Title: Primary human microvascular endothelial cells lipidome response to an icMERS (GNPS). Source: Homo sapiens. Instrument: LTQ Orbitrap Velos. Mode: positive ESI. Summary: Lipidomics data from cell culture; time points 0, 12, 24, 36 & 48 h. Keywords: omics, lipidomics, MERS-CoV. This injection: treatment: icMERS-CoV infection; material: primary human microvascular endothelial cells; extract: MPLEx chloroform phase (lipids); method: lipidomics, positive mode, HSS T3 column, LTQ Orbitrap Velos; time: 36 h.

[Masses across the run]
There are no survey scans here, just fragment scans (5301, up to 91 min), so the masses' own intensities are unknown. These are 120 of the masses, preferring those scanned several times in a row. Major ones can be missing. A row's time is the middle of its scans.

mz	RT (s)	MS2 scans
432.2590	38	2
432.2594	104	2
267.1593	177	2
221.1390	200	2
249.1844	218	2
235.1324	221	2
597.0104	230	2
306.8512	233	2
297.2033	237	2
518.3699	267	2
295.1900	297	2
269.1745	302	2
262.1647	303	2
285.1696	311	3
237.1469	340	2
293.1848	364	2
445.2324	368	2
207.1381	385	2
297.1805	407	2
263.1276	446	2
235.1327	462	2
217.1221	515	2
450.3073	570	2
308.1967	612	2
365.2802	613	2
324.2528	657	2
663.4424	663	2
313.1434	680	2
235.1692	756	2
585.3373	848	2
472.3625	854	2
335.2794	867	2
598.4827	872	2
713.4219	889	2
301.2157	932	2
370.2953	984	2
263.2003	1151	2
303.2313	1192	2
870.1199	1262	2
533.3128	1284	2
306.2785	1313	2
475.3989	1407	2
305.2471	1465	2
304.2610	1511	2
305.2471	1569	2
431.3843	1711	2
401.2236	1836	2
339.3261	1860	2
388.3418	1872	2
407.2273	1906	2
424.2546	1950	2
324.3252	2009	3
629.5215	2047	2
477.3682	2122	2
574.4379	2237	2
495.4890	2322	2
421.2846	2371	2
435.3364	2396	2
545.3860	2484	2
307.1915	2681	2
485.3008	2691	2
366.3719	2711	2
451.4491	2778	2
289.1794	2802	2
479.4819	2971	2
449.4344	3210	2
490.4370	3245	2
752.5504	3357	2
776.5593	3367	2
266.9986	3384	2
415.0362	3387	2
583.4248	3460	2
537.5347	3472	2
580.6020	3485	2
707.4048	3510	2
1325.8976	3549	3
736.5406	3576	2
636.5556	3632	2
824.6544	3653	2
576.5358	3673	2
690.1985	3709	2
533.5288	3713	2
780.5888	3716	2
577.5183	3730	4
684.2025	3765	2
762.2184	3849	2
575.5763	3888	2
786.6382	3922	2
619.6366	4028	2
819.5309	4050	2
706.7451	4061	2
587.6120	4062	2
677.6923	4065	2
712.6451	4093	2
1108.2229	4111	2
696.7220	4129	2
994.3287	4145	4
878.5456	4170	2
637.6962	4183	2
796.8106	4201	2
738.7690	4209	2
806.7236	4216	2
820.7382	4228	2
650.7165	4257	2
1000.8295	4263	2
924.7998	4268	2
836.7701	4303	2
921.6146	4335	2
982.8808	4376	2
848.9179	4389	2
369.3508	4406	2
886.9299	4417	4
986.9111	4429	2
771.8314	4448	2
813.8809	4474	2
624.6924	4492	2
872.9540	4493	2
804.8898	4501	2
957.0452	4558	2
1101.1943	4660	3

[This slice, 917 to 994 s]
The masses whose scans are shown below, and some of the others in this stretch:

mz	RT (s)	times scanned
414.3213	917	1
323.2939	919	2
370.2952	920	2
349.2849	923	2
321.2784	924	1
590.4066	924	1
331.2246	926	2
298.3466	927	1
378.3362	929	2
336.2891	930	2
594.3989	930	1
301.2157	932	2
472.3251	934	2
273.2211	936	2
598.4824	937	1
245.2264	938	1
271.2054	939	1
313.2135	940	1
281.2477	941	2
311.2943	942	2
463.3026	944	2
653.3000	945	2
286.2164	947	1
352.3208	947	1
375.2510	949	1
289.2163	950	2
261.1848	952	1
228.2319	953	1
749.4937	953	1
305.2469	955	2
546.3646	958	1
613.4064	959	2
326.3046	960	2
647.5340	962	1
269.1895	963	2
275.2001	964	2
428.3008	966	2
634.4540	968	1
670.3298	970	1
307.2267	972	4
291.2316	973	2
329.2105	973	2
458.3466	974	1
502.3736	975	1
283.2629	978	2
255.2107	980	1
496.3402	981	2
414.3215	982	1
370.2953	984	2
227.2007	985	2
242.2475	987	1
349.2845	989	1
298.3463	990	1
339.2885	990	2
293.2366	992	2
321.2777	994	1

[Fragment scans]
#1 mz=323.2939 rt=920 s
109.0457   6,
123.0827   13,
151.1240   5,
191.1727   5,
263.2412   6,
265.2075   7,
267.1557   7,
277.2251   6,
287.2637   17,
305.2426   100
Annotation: Ion formula C21H39O2+; adduct and structure open. A better scan would help confirm this. Much of the strong signal is not assigned to this ion.

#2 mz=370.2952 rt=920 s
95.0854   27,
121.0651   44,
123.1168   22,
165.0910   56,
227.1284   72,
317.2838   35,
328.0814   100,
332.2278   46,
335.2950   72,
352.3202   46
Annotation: Ion formula probably C21H40NO4+. A better scan would help confirm this.

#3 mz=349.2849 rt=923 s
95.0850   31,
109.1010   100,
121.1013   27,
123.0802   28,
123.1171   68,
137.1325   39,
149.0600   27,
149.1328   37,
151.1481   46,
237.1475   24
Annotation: Low-mass fragments fit 151.1481 C11H19+, 149.1328 C11H17+, 137.1325 C10H17+, 123.1171 C9H15+, 121.1013 C9H13+, 109.1010 C8H13+, 95.0850 C7H11+. Ranked ion formulas (unconfirmed): C21H37N2O2+, score 0.47. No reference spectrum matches.

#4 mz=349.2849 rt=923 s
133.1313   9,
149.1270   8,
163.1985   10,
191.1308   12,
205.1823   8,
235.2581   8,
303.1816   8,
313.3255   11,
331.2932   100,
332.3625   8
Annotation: Formula: undetermined. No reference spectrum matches.

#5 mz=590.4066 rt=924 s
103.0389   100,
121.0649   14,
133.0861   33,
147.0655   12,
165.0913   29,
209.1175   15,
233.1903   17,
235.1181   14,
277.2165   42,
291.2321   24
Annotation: Low-mass fragments fit 133.0861 C6H13O3+, 121.0649 C8H9O+, 103.0389 C4H7O3+. Ranked ion formulas (unconfirmed): C34H56NO7+, score 0.25; C31H60NO7S+, score 0.21. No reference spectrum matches. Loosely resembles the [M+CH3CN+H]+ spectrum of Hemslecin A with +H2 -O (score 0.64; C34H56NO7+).

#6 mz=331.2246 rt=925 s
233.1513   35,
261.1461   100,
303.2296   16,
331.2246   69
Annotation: Losses from the precursor: CO to 303.2296. Ranked ion formulas (unconfirmed): C19H32NaO3+, score 0.19. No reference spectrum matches.

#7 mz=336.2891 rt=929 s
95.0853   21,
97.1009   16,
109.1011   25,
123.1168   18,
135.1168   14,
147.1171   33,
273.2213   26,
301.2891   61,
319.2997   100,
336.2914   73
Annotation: Ion formula C21H38NO2+; adduct and structure open. (p = 0.93).
Assigned peaks: 95.0853 C7H11+ | 97.1009 C7H13+ | 109.1011 C8H13+ | 123.1168 C9H15+ | 135.1168 C10H15+ | 147.1171 C11H15+ | 273.2213 C19H29O+ | 336.2914 precursor

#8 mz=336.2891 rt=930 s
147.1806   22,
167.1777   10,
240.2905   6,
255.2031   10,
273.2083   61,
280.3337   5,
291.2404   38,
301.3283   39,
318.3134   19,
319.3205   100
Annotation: Ion formula probably C21H38NO2+. Much of the strong signal is not assigned to this ion.

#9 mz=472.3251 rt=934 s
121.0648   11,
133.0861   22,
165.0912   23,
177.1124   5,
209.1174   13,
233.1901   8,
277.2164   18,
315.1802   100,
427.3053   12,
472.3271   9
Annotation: Ion C25H46NO7+, likely [M+NH4]+ of C25H42O7; structure open. (p = 0.90). Likely class: Benzene and substituted derivatives.
Assigned peaks: 121.0648 C8H9O+ | 165.0912 C10H13O2+ | 209.1174 C12H17O3+ | 233.1901 C16H25O+ | 277.2164 C18H29O2+ | 315.1802 C16H27O6+ | 427.3053 C24H43O6+ loss of CH3NO | 472.3271 precursor
Ranked candidates for C25H42O7 [M+NH4]+: CC(C)(C)CC(C)(C)c1ccc(OCCOCCOCCOCCOCCOC=O)cc1 (in silico): 0.19 | CCCCCCCCOCCOCCOCCOCCOCCOc1ccc(C=O)cc1: 0.03 | something else: 0.78

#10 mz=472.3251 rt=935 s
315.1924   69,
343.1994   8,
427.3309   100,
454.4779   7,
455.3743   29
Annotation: Ion formula probably C25H46NO7+. A better scan would help confirm this. (p = 0.88)

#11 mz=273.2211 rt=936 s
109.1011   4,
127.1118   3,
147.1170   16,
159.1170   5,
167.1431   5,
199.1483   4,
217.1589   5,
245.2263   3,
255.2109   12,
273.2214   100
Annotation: Ion formula C19H29O+; adduct and structure open. (p = 1.00).
Assigned peaks: 109.1011 C8H13+ | 127.1118 C8H15O+ | 147.1170 C11H15+ | 159.1170 C12H15+ | 167.1431 C11H19O+ | 199.1483 C15H19+ loss of C4H10O | 217.1589 C15H21O+ loss of C4H8 | 245.2263 C18H29+ loss of CO | 255.2109 C19H27+ loss of H2O | 273.2214 precursor

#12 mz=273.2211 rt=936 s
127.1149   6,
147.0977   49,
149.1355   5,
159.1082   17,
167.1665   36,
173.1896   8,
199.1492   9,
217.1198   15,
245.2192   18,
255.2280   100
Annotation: Ion formula C19H29O+; adduct and structure open. A better scan would help confirm this. Much of the strong signal is not assigned to this ion.

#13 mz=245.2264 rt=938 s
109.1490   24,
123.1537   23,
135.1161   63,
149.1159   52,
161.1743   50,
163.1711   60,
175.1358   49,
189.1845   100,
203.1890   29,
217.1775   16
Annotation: Ion formula C18H29+; adduct and structure open. A better scan would help confirm this. Much of the strong signal is not assigned to this ion.

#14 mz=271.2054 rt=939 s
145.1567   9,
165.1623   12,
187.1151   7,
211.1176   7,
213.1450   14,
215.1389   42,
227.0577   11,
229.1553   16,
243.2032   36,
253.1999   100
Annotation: Ion formula probably C19H27O+. This ion alone may not settle the call. Much of the strong signal is not assigned to this ion.

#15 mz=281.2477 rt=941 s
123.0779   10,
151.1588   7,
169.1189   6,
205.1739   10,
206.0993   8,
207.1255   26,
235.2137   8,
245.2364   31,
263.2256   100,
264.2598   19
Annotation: Ion formula C18H33O2+; adduct and structure open. A better scan would help confirm this. Much of the strong signal is not assigned to this ion.

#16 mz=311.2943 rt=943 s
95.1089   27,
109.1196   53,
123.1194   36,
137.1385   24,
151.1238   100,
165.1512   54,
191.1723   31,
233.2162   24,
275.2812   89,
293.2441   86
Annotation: Ion formula probably C20H39O2+. Much of the strong signal is not assigned to this ion.

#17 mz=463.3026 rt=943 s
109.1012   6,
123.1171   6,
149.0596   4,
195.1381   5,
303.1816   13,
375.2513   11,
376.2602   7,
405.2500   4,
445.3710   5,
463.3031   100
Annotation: Ion formula probably C25H44NaO6+. This ion alone may not settle the call. (p = 0.54).
Assigned peaks: 109.1012 C8H13+ | 123.1171 C9H15+ | 149.0596 C9H9O2+ | 195.1381 C12H19O2+ | 303.1816 C15H27O6+ | 375.2513 C21H36NaO4+ loss of C4H8O2 | 463.3031 precursor

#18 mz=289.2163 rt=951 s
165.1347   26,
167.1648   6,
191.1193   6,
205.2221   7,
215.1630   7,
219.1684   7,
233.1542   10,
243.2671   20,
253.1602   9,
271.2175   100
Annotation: Ion formula C19H29O2+; adduct and structure open. A better scan would help confirm this. Much of the strong signal is not assigned to this ion.

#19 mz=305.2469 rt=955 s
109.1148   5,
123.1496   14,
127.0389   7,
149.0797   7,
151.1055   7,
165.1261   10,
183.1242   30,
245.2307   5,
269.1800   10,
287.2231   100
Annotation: Ion formula C20H33O2+; adduct and structure open. A better scan would help confirm this. Much of the strong signal is not assigned to this ion.

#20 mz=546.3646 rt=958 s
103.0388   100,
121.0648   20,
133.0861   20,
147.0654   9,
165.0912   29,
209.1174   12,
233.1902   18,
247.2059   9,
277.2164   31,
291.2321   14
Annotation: Ion C28H52NO9+, likely [M+NH4]+ of C28H48O9; structure open. (p = 0.99).
Assigned peaks: 103.0388 C4H7O3+ | 121.0648 C8H9O+ | 133.0861 C6H13O3+ | 147.0654 C6H11O4+ | 165.0912 C10H13O2+ | 209.1174 C12H17O3+ | 233.1902 C16H25O+ | 247.2059 C17H27O+ | 277.2164 C18H29O2+ | 291.2321 C19H31O2+
Ranked candidates for C28H48O9 [M+NH4]+: CC(C)(C)CC(C)(C)c1ccc(OCCOCCOCCOCCOCCOCCOCC(=O)O)cc1 (in silico): 0.21 | something else: 0.79

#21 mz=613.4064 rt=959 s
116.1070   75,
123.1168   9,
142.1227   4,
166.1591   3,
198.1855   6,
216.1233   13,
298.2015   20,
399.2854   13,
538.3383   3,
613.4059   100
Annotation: Ion C32H57N2O9+, likely [M+H]+ of C32H56N2O9; structure open. (p = 0.76).
Assigned peaks: 116.1070 C6H14NO+ | 123.1168 C9H15+ | 142.1227 C8H16NO+ | 166.1591 C11H20N+ | 198.1855 C12H24NO+ | 216.1233 C10H18NO4+ | 298.2015 C16H28NO4+ | 399.2854 C21H39N2O5+ | 538.3383 C29H48NO8+ loss of C3H9NO | 613.4059 precursor

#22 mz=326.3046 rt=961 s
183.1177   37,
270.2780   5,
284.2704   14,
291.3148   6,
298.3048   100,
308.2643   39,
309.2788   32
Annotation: Ion formula C20H40NO2+; adduct and structure open. Much of the strong signal is not assigned to this ion.

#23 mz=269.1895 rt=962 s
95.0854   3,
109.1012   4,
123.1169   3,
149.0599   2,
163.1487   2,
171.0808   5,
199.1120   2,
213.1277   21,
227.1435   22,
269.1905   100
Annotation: Ion formula C19H25O+; adduct and structure open. (p = 1.00).
Assigned peaks: 95.0854 C7H11+ | 109.1012 C8H13+ | 123.1169 C9H15+ | 163.1487 C12H19+ | 171.0808 C12H11O+ loss of C7H14 | 199.1120 C14H15O+ loss of C5H10 | 213.1277 C15H17O+ loss of C4H8 | 227.1435 C16H19O+ loss of C3H6 | 269.1905 precursor

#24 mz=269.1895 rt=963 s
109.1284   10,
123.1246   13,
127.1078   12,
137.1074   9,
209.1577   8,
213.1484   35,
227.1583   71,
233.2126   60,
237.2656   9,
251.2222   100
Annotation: Ion formula C19H25O+; adduct and structure open. A better scan would help confirm this. Much of the strong signal is not assigned to this ion.

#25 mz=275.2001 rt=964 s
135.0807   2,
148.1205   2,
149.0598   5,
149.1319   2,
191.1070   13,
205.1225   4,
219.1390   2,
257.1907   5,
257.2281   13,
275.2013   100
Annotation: Ion C18H27O2+, likely [M+H]+ of C18H26O2; structure open. (p = 0.84).
Assigned peaks: 135.0807 C9H11O+ | 149.0598 C9H9O2+ | 149.1319 C11H17+ | 191.1070 C12H15O2+ loss of C6H12 | 205.1225 C13H17O2+ loss of C5H10 | 219.1390 C14H19O2+ loss of C4H8 | 257.1907 C18H25O+ loss of H2O | 275.2013 precursor

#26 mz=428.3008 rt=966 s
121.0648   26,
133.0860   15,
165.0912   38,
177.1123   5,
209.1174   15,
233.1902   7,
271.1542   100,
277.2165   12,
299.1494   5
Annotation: Ion C23H42NO6+, likely [M+NH4]+ of C23H38O6; structure open. (p = 0.89).
Assigned peaks: 121.0648 C8H9O+ | 165.0912 C10H13O2+ | 209.1174 C12H17O3+ | 233.1902 C16H25O+ | 271.1542 C14H23O5+ | 277.2165 C18H29O2+ | 299.1494 C15H23O6+
Ranked candidates for C23H38O6 [M+NH4]+: CC(C)(C)CC(C)(C)c1ccc(OCCOCCOCCOCCOC=O)cc1 (in silico): 0.19 | something else: 0.81

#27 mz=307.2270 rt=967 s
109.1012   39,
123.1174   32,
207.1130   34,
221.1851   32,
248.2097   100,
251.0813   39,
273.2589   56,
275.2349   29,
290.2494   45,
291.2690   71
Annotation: Ion formula C19H31O3+; adduct and structure open. A better scan would help confirm this.

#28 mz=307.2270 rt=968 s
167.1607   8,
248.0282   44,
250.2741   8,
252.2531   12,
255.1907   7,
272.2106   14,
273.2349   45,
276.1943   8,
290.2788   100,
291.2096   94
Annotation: Ion formula C19H31O3+; adduct and structure open. A better scan would help confirm this. Much of the strong signal is not assigned to this ion.

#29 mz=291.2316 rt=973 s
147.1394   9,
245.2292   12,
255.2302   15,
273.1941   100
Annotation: Ion formula C19H31O2+; adduct and structure open. A better scan would help confirm this. Much of the strong signal is not assigned to this ion.

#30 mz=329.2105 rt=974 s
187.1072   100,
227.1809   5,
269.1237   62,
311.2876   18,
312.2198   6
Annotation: Ion formula C21H29O3+; adduct and structure open. A better scan would help confirm this. Much of the strong signal is not assigned to this ion.

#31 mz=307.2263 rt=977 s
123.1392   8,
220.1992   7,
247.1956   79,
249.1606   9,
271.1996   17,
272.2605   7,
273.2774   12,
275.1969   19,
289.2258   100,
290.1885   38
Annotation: Ion formula C19H31O3+; adduct and structure open. A better scan would help confirm this. Much of the strong signal is not assigned to this ion.

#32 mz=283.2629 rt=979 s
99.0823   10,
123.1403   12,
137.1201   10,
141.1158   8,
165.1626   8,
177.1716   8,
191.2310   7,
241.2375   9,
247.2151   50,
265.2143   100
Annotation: Ion formula probably C18H35O2+. Much of the strong signal is not assigned to this ion.

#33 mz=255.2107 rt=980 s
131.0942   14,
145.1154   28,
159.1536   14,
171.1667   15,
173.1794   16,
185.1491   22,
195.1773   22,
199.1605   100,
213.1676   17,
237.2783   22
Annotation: Ion formula probably C19H27+. This ion alone may not settle the call. Much of the strong signal is not assigned to this ion.

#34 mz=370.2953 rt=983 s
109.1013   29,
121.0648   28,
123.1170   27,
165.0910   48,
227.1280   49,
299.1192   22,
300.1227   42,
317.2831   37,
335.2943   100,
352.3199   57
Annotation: Low-mass fragments fit 123.1170 C9H15+, 121.0648 C8H9O+, 109.1013 C8H13+. Formula: undetermined. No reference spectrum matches.

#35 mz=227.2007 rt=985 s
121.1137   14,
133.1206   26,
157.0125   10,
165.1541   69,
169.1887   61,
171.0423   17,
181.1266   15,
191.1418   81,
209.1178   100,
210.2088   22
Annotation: Ion formula probably C14H27O2+. A better scan would help confirm this. Much of the strong signal is not assigned to this ion.

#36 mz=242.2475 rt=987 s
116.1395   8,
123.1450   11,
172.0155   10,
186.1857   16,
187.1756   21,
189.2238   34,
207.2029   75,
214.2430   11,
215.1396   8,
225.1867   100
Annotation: Ion formula probably C15H32NO+. Much of the strong signal is not assigned to this ion.

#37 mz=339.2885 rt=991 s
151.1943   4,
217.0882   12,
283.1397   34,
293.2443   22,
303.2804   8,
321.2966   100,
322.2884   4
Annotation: Ion formula C21H39O3+; adduct and structure open. A better scan would help confirm this. Much of the strong signal is not assigned to this ion.

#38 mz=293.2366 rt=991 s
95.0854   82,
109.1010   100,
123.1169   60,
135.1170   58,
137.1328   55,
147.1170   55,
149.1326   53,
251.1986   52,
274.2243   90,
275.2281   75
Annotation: Formula: undetermined. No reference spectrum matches.

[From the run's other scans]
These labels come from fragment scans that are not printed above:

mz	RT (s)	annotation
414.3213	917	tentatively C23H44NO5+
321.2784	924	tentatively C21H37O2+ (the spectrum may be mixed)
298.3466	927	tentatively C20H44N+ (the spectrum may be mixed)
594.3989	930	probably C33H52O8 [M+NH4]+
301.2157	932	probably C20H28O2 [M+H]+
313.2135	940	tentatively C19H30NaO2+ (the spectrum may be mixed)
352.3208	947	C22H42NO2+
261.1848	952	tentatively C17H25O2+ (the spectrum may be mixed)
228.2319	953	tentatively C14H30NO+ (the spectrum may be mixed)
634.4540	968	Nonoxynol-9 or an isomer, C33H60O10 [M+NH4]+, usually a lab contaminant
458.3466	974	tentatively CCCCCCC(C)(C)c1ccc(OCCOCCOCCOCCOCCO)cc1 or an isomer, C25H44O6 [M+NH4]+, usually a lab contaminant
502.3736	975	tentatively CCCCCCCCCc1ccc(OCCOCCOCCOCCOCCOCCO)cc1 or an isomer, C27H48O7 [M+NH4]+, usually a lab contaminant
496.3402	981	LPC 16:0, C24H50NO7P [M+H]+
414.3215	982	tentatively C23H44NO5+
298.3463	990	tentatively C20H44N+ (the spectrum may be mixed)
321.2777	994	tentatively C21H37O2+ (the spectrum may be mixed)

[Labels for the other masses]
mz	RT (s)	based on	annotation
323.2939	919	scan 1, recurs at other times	probably C21H39O2+ (the spectrum may be mixed) (perhaps background, or a peak's tail)
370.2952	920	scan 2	tentatively C21H40NO4+
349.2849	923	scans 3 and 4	unassigned
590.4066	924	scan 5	unassigned
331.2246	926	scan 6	unassigned
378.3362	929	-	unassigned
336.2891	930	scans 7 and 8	C21H38NO2+
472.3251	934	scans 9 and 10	probably C25H42O7 [M+NH4]+
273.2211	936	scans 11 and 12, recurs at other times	C19H29O+ (perhaps background, or a peak's tail)
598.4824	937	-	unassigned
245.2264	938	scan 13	probably C18H29+ (the spectrum may be mixed)
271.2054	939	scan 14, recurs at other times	tentatively C19H27O+ (the spectrum may be mixed) (perhaps background, or a peak's tail)
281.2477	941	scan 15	probably C18H33O2+ (the spectrum may be mixed)
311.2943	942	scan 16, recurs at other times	tentatively C20H39O2+ (the spectrum may be mixed) (perhaps background, or a peak's tail)
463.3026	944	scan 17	tentatively C25H44NaO6+
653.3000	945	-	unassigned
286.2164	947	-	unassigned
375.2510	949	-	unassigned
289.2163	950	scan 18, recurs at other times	probably C19H29O2+ (the spectrum may be mixed) (perhaps background, or a peak's tail)
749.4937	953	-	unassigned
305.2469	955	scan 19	probably C20H33O2+ (the spectrum may be mixed)
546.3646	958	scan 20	probably C28H48O9 [M+NH4]+
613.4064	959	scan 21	probably C32H56N2O9 [M+H]+
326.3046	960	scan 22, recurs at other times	probably C20H40NO2+ (the spectrum may be mixed) (perhaps background, or a peak's tail)
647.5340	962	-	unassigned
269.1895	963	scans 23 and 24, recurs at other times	C19H25O+ (perhaps background, or a peak's tail)
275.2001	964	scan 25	probably C18H26O2 [M+H]+
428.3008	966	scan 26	probably C23H38O6 [M+NH4]+
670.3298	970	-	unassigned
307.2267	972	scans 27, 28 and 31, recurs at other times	probably C19H31O3+ (perhaps background, or a peak's tail)
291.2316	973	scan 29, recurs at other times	probably C19H31O2+ (the spectrum may be mixed) (perhaps background, or a peak's tail)
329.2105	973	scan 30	probably C21H29O3+ (the spectrum may be mixed)
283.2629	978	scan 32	tentatively C18H35O2+ (the spectrum may be mixed)
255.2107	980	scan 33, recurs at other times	tentatively C19H27+ (the spectrum may be mixed) (perhaps background, or a peak's tail)
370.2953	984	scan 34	unassigned
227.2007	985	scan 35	tentatively C14H27O2+ (the spectrum may be mixed)
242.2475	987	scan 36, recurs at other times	tentatively C15H32NO+ (the spectrum may be mixed) (perhaps background, or a peak's tail)
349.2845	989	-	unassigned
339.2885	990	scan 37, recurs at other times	probably C21H39O3+ (the spectrum may be mixed) (perhaps background, or a peak's tail)
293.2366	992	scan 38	unassigned